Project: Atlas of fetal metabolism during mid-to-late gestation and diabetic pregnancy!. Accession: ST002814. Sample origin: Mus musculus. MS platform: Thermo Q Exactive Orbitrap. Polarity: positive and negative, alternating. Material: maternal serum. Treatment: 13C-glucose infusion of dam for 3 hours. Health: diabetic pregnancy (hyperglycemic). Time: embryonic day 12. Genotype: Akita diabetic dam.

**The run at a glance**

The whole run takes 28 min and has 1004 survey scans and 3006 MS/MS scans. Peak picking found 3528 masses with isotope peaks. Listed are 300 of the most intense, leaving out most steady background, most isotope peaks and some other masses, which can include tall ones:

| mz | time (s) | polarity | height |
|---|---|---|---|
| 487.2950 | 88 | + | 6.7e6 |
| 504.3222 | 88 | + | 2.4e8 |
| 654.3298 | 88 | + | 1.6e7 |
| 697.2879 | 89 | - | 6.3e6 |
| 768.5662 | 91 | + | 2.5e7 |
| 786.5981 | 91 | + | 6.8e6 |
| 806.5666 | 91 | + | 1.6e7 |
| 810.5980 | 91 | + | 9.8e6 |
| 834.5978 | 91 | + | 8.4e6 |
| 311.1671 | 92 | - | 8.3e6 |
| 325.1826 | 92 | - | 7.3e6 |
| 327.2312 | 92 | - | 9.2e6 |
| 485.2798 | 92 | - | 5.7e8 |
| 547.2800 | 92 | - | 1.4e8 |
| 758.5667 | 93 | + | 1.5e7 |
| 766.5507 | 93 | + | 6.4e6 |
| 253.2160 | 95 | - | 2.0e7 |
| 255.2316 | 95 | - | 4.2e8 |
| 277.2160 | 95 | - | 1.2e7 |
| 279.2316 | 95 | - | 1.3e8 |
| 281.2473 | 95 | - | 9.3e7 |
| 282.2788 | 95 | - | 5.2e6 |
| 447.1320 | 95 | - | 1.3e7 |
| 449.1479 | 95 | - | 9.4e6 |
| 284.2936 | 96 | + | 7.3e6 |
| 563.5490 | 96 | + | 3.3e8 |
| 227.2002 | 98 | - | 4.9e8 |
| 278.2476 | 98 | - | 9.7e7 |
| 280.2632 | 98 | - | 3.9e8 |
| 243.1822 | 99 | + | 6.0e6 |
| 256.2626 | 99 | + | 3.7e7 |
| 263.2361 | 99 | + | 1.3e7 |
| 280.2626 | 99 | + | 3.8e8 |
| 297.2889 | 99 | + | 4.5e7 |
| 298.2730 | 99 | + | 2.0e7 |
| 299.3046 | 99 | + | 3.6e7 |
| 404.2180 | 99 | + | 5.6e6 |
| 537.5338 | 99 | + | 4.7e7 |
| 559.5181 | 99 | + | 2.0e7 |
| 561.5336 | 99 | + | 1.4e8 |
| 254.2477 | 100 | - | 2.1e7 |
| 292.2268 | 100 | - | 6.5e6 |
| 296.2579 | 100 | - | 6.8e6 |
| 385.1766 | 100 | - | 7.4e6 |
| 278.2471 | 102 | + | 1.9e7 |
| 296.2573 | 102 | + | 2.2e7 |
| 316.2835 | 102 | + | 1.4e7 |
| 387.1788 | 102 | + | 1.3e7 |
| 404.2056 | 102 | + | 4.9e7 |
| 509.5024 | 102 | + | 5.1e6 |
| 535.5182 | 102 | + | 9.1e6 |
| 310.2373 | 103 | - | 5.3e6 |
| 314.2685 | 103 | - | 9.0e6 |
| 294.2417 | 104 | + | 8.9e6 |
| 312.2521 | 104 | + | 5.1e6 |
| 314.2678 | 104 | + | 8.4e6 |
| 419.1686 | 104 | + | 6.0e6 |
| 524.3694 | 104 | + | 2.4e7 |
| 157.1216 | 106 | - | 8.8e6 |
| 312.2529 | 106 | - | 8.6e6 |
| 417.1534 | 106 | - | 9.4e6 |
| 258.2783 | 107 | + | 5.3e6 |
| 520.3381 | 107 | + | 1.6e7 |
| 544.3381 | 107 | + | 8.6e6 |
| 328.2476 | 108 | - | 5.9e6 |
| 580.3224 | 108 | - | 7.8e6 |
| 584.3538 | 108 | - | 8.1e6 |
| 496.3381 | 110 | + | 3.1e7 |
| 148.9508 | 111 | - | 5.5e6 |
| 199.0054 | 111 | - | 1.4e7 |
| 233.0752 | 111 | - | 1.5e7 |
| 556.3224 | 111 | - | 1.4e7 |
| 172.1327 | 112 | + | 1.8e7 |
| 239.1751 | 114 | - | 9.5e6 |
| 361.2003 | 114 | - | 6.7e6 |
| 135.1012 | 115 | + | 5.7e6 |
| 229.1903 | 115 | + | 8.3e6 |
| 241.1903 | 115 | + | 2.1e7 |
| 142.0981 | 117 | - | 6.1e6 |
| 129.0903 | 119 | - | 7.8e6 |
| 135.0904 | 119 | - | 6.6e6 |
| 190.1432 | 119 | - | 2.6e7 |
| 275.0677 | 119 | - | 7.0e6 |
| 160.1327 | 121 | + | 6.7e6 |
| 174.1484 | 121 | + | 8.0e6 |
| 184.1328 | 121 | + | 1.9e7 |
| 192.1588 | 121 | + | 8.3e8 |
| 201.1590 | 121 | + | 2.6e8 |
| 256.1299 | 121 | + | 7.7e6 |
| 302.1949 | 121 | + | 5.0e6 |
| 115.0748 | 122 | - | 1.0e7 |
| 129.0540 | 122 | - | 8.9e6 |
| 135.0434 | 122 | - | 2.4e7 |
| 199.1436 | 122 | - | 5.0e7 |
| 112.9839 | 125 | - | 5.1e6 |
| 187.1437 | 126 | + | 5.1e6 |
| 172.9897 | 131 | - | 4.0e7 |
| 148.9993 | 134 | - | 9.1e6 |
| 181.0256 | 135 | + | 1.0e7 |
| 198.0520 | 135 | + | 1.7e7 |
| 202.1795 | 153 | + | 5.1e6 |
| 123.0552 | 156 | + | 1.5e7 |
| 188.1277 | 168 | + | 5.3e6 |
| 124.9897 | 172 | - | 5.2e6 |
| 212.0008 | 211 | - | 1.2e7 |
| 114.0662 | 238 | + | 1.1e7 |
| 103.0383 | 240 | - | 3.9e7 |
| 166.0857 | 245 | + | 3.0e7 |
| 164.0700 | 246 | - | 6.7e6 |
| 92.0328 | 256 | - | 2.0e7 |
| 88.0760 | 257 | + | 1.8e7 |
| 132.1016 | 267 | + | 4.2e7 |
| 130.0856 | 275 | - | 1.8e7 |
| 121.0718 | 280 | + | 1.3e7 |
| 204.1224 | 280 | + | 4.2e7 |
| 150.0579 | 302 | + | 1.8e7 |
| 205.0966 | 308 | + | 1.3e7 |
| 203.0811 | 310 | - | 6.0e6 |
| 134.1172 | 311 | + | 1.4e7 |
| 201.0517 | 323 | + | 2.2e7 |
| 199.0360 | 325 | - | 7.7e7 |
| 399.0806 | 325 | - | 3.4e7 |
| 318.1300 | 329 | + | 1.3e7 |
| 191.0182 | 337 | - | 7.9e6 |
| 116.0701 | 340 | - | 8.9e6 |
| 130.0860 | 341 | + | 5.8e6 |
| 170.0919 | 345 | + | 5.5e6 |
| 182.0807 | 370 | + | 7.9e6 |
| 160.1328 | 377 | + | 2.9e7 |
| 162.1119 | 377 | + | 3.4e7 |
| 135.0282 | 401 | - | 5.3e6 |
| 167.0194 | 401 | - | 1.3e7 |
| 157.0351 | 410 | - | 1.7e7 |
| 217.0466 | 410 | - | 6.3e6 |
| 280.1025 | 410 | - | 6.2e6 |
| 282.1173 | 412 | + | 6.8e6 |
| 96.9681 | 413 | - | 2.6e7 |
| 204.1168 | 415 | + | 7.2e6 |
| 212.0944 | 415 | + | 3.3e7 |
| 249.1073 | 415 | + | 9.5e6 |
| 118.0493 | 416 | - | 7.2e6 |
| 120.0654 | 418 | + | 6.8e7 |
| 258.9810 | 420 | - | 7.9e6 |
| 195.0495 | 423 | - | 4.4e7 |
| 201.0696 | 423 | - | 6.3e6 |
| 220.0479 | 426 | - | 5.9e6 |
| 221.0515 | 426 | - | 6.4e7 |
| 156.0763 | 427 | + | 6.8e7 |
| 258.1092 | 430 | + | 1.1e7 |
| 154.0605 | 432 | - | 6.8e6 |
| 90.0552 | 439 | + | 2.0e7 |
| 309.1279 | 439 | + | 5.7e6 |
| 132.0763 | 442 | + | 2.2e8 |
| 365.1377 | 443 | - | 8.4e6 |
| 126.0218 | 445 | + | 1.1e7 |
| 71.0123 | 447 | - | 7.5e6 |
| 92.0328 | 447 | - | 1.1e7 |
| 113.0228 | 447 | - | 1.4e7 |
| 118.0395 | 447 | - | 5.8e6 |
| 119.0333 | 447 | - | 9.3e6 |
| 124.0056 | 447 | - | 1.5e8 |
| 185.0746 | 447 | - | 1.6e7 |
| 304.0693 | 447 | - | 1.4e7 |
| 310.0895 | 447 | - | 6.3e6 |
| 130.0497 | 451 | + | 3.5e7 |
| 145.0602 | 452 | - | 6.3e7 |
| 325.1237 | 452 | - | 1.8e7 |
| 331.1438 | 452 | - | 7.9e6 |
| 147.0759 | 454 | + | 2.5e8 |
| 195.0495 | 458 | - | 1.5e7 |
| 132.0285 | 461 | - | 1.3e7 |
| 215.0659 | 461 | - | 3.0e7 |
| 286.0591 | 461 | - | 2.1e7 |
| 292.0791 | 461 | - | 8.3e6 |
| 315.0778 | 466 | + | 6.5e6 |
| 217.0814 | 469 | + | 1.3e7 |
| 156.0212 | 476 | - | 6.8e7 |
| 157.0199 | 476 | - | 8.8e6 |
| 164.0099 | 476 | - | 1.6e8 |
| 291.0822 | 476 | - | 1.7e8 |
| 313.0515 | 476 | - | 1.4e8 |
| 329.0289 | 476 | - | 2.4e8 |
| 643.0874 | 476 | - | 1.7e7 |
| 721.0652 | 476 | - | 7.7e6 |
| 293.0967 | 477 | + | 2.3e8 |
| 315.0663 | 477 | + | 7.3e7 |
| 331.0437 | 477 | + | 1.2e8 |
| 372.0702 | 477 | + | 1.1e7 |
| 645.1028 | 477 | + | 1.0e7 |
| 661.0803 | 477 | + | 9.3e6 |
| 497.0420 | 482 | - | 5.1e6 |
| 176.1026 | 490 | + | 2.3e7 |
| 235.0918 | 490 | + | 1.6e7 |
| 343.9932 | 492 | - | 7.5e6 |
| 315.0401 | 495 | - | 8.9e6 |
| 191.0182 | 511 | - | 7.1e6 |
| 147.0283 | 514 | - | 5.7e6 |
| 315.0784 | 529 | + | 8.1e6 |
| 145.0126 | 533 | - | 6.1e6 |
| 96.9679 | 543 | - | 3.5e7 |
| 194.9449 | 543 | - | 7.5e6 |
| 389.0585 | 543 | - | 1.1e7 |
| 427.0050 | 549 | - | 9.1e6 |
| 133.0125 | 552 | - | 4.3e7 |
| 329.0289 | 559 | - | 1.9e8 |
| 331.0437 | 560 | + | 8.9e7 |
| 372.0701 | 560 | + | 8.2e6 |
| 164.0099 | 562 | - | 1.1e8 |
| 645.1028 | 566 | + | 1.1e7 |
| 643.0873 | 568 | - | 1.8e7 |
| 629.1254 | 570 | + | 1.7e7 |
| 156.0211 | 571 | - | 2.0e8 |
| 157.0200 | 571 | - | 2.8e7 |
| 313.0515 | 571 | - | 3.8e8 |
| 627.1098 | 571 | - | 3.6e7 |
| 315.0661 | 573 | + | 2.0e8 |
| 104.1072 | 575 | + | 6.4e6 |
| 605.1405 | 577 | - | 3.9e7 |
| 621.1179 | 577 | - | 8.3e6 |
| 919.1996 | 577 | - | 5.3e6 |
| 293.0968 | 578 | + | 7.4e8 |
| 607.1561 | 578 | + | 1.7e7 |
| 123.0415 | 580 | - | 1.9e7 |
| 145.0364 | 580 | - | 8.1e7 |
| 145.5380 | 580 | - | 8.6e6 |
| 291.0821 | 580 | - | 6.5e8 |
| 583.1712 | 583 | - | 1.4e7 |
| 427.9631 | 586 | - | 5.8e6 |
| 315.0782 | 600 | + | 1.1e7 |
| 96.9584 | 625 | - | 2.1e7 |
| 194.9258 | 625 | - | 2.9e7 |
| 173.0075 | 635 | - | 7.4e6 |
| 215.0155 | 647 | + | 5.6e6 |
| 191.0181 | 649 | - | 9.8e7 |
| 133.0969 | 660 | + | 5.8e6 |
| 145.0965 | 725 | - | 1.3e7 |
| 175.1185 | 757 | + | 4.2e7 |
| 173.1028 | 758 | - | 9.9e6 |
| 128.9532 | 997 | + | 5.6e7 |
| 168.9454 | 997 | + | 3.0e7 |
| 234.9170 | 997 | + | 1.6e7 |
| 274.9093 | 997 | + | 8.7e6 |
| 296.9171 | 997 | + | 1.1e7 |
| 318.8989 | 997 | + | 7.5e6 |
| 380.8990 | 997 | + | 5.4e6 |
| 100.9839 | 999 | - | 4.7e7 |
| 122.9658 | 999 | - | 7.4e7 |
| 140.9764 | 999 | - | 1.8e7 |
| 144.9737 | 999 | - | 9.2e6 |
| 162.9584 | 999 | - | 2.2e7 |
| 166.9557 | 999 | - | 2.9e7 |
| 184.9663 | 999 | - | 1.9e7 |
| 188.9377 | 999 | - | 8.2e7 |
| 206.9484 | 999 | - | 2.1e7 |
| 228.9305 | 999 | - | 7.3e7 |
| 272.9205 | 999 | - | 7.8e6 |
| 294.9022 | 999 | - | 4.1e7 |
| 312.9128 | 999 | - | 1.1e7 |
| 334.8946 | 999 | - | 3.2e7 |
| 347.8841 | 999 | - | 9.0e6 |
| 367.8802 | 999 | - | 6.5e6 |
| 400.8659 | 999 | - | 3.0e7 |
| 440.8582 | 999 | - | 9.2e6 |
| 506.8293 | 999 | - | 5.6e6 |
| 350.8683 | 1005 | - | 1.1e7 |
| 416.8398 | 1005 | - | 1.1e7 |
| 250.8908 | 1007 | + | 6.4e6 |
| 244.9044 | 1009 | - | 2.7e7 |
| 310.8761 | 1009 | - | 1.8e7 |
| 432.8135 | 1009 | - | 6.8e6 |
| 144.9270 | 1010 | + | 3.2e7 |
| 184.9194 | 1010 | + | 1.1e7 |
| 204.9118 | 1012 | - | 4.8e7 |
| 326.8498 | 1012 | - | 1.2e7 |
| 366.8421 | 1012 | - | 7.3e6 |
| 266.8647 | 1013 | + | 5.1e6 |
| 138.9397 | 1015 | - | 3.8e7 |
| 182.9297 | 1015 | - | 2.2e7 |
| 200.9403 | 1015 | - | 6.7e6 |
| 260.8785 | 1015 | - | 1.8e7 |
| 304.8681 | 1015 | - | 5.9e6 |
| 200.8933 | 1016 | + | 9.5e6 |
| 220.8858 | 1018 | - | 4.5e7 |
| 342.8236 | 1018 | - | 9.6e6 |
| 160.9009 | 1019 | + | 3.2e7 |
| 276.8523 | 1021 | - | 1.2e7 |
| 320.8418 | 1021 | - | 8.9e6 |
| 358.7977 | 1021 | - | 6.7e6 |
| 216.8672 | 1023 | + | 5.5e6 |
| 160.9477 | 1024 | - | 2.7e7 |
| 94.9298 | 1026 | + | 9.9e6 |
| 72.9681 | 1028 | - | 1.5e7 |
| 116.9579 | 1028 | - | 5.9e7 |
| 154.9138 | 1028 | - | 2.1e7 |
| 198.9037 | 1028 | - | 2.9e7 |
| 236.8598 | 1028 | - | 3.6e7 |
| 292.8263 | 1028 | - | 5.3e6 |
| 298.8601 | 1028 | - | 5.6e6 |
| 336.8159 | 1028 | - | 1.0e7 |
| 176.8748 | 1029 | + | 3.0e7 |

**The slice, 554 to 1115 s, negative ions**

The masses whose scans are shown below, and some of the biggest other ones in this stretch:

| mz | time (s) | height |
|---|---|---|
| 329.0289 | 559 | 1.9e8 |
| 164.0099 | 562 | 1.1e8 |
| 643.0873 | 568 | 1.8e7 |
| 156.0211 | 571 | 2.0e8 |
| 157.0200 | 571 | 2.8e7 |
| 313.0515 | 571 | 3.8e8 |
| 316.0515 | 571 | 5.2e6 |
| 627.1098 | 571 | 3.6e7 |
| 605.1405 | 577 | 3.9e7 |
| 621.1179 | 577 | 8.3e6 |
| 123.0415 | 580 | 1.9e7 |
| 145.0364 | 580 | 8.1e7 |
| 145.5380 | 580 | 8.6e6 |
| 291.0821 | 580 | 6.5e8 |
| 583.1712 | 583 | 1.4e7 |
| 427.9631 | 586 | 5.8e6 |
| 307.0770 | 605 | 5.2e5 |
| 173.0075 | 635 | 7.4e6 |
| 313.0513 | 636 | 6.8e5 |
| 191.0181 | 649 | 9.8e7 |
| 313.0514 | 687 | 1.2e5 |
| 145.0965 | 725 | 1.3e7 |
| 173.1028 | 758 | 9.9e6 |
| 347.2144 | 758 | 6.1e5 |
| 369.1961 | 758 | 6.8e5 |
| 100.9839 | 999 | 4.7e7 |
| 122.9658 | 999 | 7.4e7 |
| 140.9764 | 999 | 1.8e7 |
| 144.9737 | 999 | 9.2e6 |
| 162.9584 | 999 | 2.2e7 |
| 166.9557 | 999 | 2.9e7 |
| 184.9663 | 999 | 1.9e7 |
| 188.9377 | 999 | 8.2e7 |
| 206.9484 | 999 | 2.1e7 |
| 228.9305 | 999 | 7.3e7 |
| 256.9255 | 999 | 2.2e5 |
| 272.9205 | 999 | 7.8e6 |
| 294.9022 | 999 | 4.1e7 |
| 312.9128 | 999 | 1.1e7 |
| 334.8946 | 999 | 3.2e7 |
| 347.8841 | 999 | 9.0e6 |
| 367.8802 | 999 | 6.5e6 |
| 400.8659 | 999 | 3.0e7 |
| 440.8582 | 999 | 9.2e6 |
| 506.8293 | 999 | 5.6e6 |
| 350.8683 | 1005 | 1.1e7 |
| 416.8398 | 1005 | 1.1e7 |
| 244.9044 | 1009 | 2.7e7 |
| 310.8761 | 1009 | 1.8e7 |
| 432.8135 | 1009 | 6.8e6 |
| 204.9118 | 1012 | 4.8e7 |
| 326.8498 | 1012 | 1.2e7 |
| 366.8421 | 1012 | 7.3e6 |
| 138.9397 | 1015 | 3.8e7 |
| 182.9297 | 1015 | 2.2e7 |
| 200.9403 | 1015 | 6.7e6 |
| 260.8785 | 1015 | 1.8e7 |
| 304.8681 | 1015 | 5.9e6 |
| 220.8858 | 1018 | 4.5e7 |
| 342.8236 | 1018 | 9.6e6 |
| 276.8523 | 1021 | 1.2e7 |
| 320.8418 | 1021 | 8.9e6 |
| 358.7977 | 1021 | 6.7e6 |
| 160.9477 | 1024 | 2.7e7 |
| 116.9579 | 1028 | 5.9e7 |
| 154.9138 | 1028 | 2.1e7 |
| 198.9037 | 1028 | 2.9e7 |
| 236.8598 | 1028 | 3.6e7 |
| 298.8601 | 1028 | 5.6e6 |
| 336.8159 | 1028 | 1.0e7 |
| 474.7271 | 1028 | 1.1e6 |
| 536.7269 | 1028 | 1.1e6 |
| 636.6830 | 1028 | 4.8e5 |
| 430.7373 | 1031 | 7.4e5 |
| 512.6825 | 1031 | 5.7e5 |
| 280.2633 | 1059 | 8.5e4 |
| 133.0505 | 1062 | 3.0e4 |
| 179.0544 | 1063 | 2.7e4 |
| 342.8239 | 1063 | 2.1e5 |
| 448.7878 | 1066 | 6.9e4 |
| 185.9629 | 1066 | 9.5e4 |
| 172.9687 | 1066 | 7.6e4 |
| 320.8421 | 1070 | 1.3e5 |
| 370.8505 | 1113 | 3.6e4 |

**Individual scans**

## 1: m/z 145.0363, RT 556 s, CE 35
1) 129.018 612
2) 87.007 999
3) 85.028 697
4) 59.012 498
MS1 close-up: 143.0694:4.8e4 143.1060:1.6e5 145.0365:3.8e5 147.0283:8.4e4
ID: The ion is C3H5N4O3-.
Chance of each structure for C3H6N4O3 [M-H]-: Triuret, NC(=O)NC(=O)NC(N)=O: 0.31 | something else: 0.69
Peak assignments: 129.018 = C3H3N3O3-•

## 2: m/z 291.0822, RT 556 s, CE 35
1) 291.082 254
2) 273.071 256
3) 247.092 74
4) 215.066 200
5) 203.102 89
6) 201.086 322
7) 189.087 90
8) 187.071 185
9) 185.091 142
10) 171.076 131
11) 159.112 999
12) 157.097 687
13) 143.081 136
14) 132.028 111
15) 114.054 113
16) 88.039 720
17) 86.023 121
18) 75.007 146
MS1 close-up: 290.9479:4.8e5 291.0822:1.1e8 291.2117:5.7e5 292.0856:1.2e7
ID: [M-H]- of C10H16N2O8: EDTA, O=C(O)CN(CCN(CC(=O)O)CC(=O)O)CC(=O)O.

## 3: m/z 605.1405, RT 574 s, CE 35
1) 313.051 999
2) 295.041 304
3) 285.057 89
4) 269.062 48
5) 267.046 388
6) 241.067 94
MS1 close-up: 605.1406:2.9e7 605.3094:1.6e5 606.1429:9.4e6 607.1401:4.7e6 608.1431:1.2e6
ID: Formula candidates: C28H30O13P- 0.60. The first would be C28H31O13P as [M-H]-.

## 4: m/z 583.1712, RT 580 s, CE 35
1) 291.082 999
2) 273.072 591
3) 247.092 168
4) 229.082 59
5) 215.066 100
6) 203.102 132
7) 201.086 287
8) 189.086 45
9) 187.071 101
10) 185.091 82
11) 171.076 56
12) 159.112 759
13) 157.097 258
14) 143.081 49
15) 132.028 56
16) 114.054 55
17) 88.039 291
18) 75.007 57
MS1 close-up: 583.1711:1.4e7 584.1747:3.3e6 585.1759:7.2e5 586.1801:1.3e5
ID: This mass peaks at the same time as that of scan 2, and the two masses fit one molecule, C10H16N2O8, as [M-H]- there and [2M-H]- here. So this ion is probably C20H31N4O16-.
Peak assignments: 291.082 = C10H15N2O8- | 273.072 = C10H13N2O7- | 247.092 = C9H15N2O6- | 229.082 = C9H13N2O5- | 215.066 = C8H11N2O5-

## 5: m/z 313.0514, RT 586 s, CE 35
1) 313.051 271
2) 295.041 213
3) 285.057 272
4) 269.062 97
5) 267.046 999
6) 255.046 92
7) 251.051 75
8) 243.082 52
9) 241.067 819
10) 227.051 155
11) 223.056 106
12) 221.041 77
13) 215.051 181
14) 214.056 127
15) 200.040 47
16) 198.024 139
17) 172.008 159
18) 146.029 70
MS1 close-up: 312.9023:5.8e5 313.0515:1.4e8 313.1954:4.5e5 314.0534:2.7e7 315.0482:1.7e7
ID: Formula only (level 4): ion C8H13N2O11-; adduct uncertain.
Peak assignments: 313.051 = C8H13N2O11- (precursor) | 295.041 = C8H11N2O10- loss of H2O | 285.057 = C7H13N2O10- loss of CO | 269.062 = C7H13N2O9- loss of CO2 | 267.046 = C7H11N2O9- loss of CH2O2 | 255.046 = C6H11N2O9- loss of C2H2O2 | 251.051 = C7H11N2O8- loss of CH2O3 | 241.067 = C6H13N2O8- loss of C2O3 | 227.051 = C5H11N2O8- loss of C3H2O3 | 223.056 = C6H11N2O7- loss of C2H2O4 | 221.041 = C6H9N2O7- loss of C2H4O4 | 215.051 = C4H11N2O8- loss of C4H2O3 | 214.056 = C5H12NO8- loss of C3HNO3 | 200.040 = C4H10NO8- loss of C4H3NO3 | 198.024 = C4H8NO8- loss of C4H5NO3

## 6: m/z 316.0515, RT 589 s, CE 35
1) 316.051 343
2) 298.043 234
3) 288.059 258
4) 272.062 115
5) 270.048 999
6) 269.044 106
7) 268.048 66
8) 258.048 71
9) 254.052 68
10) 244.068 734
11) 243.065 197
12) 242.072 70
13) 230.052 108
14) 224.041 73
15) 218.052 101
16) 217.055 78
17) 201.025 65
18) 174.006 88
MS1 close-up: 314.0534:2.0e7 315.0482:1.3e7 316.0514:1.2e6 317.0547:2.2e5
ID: Losses from the precursor: H2O to 298.043, CO to 288.059, CO2 to 272.062, CH2O2 to 270.048.

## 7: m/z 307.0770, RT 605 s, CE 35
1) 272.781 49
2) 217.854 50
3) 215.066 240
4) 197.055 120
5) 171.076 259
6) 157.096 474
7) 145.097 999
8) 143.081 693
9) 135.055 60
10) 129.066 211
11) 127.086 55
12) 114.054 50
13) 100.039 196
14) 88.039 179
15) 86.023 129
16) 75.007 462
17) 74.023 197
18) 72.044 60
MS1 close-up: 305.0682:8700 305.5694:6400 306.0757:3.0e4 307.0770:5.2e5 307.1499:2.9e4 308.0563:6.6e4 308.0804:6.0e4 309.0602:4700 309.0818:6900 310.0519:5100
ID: Ion C10H15N2O9-, likely [M-H]- of C10H16N2O9; structure open.

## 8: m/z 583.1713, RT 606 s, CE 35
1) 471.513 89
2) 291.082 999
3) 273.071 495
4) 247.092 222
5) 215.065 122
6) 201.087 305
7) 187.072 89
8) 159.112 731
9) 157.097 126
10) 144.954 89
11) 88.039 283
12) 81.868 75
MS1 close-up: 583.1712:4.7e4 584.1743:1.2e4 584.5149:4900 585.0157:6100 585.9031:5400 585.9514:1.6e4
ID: This mass peaks at the same time as that of scan 2, and together they fit one molecule, C10H16N2O8, as [M-H]- there and [2M-H]- here. That would make the ion C20H31N4O16-.
Peak assignments: 291.082 = C10H15N2O8- | 273.071 = C10H13N2O7- | 247.092 = C9H15N2O6- | 201.087 = C8H13N2O4- | 187.072 = C7H11N2O4- | 157.097 = C7H13N2O2-

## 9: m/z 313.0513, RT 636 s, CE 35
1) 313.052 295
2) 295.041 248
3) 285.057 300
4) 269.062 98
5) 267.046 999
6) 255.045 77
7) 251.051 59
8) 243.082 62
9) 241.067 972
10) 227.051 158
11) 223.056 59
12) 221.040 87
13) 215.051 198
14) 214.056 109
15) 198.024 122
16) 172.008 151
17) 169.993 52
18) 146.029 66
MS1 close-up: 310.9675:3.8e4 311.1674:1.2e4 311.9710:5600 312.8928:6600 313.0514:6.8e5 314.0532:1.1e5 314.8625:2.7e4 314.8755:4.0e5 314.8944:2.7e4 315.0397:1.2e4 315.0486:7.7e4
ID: Losses from the precursor: H2O to 295.041, CO to 285.057, CH2O2 to 267.046, C3H2O3 to 227.051.

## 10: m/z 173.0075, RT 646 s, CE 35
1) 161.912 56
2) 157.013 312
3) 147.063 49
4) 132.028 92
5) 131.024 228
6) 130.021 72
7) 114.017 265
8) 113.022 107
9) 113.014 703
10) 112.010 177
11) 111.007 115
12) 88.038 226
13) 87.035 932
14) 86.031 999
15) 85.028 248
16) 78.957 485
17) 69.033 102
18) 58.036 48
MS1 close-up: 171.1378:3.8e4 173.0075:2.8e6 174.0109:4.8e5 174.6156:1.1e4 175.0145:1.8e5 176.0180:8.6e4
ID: Ion formula probably C6H5O6-. Some main peaks are unassigned, so the spectrum may be mixed.

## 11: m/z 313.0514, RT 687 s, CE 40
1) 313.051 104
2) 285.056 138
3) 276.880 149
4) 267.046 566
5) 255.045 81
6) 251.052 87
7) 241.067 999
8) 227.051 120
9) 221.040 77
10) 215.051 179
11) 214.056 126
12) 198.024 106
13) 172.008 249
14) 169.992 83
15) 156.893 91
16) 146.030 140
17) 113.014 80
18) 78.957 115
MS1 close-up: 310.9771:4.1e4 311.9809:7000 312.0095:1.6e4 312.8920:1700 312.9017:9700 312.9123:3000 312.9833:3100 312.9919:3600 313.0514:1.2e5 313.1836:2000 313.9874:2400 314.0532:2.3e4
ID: Losses from the precursor: CO to 285.056, CH2O2 to 267.046, C3H2O3 to 227.051.

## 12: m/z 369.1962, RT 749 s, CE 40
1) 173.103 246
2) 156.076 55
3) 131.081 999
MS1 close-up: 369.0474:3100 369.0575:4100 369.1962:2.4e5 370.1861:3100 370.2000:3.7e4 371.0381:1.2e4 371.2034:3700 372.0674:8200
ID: The ion is C12H26N8NaO4-. This ion alone may not settle the call.
Peak assignments: 173.103 = C4H14N4NaO2- loss of C8H12N4O2

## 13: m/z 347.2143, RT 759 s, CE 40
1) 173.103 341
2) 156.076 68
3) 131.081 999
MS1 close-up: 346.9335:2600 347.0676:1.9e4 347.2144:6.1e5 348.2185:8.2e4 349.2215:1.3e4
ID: The ion is C12H27N8O4-. Class: Carboxylic acids and derivatives.

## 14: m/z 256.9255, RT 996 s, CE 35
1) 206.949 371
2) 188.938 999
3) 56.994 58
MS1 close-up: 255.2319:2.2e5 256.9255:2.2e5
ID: Likely inorganic or metal-containing ion.

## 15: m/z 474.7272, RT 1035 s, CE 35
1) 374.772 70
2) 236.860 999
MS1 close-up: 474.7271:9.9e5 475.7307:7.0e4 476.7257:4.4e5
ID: Likely inorganic or metal-containing ion. This scan alone may not settle the call.

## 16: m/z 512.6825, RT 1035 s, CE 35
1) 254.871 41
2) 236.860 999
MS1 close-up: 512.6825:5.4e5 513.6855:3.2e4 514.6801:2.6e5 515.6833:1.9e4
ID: Likely inorganic or metal-containing ion. This scan alone may not settle the call.

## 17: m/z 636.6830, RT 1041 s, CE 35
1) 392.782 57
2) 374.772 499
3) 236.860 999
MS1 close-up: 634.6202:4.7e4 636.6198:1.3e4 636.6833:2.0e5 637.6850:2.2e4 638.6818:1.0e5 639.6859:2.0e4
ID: Likely inorganic or metal-containing ion.

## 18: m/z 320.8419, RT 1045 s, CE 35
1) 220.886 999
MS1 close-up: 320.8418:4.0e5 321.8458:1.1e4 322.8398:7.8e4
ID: Likely inorganic or metal-containing ion.

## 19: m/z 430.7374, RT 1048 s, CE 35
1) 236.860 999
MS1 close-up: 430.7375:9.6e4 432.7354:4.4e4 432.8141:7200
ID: Likely inorganic or metal-containing ion.

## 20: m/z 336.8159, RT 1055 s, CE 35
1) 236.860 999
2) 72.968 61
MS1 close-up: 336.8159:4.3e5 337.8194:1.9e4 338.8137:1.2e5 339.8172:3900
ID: Likely inorganic or metal-containing ion.

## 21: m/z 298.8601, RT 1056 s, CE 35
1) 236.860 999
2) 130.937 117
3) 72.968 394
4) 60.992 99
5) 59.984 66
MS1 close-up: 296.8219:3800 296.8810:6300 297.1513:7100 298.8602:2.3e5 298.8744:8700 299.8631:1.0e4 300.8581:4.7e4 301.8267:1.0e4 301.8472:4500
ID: Likely inorganic or metal-containing ion.

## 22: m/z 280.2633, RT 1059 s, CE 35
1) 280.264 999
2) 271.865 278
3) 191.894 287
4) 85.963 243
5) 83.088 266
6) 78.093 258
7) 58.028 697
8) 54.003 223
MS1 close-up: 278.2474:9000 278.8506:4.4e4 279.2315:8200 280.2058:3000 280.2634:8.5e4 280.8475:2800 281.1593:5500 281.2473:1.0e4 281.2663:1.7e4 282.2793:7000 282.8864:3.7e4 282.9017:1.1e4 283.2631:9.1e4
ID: Ion formula probably C18H34NO-. Some main peaks are unassigned, so the spectrum may be mixed.

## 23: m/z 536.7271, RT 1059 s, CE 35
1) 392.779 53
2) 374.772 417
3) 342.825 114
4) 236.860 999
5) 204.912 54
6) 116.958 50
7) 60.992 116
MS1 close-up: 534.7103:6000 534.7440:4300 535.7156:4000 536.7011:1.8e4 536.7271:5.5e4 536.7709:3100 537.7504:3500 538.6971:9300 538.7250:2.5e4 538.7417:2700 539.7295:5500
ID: Likely inorganic or metal-containing ion.

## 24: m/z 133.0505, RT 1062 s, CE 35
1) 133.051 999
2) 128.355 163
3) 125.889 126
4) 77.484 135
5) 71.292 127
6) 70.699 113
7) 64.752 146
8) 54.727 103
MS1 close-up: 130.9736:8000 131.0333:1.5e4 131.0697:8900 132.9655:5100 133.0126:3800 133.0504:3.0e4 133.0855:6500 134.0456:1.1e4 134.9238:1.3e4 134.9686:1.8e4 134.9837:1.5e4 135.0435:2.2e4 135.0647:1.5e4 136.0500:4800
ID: Ion formula probably C5H9O4-. This scan alone may not settle the call.

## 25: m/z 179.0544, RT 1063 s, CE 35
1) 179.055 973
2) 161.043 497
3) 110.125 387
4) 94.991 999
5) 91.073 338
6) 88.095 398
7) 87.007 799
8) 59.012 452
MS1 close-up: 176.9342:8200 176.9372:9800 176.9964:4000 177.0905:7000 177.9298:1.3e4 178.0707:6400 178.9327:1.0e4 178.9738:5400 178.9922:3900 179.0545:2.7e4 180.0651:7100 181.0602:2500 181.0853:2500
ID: The ion is C6H11O6-. This scan alone may not settle the call. Some main peaks are unassigned, so the spectrum may be mixed.

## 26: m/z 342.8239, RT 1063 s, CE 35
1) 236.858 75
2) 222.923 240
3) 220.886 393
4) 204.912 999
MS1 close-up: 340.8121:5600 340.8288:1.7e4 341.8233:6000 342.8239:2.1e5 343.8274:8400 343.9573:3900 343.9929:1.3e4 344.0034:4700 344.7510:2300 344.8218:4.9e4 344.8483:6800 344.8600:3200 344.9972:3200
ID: Likely inorganic or metal-containing ion.

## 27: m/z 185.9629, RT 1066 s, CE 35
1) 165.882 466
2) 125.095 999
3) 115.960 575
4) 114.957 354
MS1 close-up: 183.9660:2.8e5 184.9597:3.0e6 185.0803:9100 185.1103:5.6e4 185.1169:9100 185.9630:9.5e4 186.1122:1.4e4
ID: Likely inorganic or metal-containing ion.

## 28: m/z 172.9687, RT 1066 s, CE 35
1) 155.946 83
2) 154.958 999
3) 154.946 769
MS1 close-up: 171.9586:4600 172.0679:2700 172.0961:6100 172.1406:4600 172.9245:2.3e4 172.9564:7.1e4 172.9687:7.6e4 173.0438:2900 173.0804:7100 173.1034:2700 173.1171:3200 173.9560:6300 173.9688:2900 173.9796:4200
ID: Likely inorganic or metal-containing ion. The spectrum may be mixed.

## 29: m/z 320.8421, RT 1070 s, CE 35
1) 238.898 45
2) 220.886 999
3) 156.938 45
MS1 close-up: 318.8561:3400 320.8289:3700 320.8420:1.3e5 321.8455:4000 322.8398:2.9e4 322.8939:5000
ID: Likely inorganic or metal-containing ion.

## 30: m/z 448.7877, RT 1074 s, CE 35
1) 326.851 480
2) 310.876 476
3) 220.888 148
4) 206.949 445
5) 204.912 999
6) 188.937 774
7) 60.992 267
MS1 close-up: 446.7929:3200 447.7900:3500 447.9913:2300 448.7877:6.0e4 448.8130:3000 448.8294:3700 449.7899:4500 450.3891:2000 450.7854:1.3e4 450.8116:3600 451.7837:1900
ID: Likely inorganic or metal-containing ion.

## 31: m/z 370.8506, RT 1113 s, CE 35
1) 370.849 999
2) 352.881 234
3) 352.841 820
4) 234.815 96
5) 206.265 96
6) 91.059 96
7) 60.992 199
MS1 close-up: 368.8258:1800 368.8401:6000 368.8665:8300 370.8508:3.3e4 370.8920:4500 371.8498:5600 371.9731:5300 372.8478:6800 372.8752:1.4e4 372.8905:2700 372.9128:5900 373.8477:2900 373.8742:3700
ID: Likely inorganic or metal-containing ion.

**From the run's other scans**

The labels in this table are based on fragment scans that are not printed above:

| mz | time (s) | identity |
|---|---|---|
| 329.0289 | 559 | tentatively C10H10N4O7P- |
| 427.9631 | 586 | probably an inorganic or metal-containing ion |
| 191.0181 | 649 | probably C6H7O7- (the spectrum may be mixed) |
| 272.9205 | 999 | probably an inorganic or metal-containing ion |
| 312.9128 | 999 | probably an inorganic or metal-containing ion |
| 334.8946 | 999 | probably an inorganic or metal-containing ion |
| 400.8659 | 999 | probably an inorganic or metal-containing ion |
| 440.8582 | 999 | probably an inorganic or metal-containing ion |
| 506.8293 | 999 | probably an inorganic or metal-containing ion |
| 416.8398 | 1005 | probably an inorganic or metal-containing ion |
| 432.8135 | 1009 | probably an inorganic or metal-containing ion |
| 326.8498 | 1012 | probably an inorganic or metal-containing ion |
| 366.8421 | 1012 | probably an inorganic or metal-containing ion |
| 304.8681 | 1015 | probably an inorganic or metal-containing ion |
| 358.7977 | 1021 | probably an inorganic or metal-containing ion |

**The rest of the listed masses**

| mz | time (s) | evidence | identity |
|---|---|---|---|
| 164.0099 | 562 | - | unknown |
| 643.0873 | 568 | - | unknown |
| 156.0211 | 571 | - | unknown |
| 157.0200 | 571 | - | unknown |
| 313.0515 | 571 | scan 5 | C8H13N2O11- |
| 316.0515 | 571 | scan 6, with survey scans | probably an isotope peak of 313.0515 |
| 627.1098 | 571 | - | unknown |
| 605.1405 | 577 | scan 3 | unknown |
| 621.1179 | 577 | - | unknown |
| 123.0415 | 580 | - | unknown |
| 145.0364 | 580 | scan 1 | C3H5N4O3- |
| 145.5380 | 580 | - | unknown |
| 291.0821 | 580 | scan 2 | likely EDTA, C10H16N2O8 [M-H]-, usually a lab contaminant |
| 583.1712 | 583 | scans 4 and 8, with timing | probably [2M-H]- of the molecule that gives 291.0821 (likely EDTA), usually a lab contaminant |
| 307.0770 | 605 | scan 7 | probably C10H16N2O9 [M-H]- |
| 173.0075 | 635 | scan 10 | tentatively C6H5O6- (the spectrum may be mixed) |
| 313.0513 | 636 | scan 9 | unknown |
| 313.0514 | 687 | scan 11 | unknown |
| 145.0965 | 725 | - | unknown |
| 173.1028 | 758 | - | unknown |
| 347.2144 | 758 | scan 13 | C12H27N8O4- |
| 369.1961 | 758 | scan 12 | probably C12H26N8NaO4- |
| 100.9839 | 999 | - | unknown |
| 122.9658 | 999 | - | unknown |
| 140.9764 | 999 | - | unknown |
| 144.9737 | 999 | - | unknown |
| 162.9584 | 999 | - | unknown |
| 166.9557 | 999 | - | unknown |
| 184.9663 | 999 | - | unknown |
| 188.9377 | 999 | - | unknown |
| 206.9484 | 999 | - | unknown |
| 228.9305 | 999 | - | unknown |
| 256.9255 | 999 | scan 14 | probably an inorganic or metal-containing ion |
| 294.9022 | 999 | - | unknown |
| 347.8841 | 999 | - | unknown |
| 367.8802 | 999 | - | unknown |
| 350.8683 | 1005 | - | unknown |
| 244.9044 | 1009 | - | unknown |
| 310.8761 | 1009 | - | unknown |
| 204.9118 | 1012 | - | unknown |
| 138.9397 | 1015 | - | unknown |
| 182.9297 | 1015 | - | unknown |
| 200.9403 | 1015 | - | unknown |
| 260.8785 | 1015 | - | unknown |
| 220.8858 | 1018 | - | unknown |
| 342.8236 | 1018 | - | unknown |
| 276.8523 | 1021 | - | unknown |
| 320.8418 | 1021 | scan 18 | probably an inorganic or metal-containing ion |
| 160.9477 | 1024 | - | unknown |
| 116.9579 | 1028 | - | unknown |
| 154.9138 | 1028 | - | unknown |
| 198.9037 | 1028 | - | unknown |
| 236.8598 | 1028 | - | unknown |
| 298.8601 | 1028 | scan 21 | probably an inorganic or metal-containing ion |
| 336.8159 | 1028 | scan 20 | probably an inorganic or metal-containing ion |
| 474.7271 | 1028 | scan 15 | probably an inorganic or metal-containing ion |
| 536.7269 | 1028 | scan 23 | probably an inorganic or metal-containing ion |
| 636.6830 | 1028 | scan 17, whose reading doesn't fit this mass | unknown |
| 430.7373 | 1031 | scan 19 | probably an inorganic or metal-containing ion |
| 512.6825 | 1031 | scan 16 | probably an inorganic or metal-containing ion |
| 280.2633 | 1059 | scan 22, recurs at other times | tentatively C18H34NO- (the spectrum may be mixed) (perhaps background, or a peak's tail) |
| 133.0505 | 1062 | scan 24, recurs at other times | tentatively C5H9O4- (perhaps background, or a peak's tail) |
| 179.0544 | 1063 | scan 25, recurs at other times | probably C6H11O6- (the spectrum may be mixed) (perhaps background, or a peak's tail) |
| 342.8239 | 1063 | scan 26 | probably an inorganic or metal-containing ion |
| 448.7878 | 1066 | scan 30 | probably an inorganic or metal-containing ion |
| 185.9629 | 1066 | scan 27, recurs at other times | probably an inorganic or metal-containing ion (perhaps background, or a peak's tail) |
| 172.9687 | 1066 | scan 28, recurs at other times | probably an inorganic or metal-containing ion (perhaps background, or a peak's tail) |
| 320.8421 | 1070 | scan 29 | probably an inorganic or metal-containing ion |
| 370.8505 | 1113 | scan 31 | probably an inorganic or metal-containing ion |

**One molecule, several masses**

- At 580 s, 2 masses probably come from one molecule, likely EDTA (C10H16N2O8), usually a lab contaminant: 291.0821 [M-H]- and 583.1712 [2M-H]-.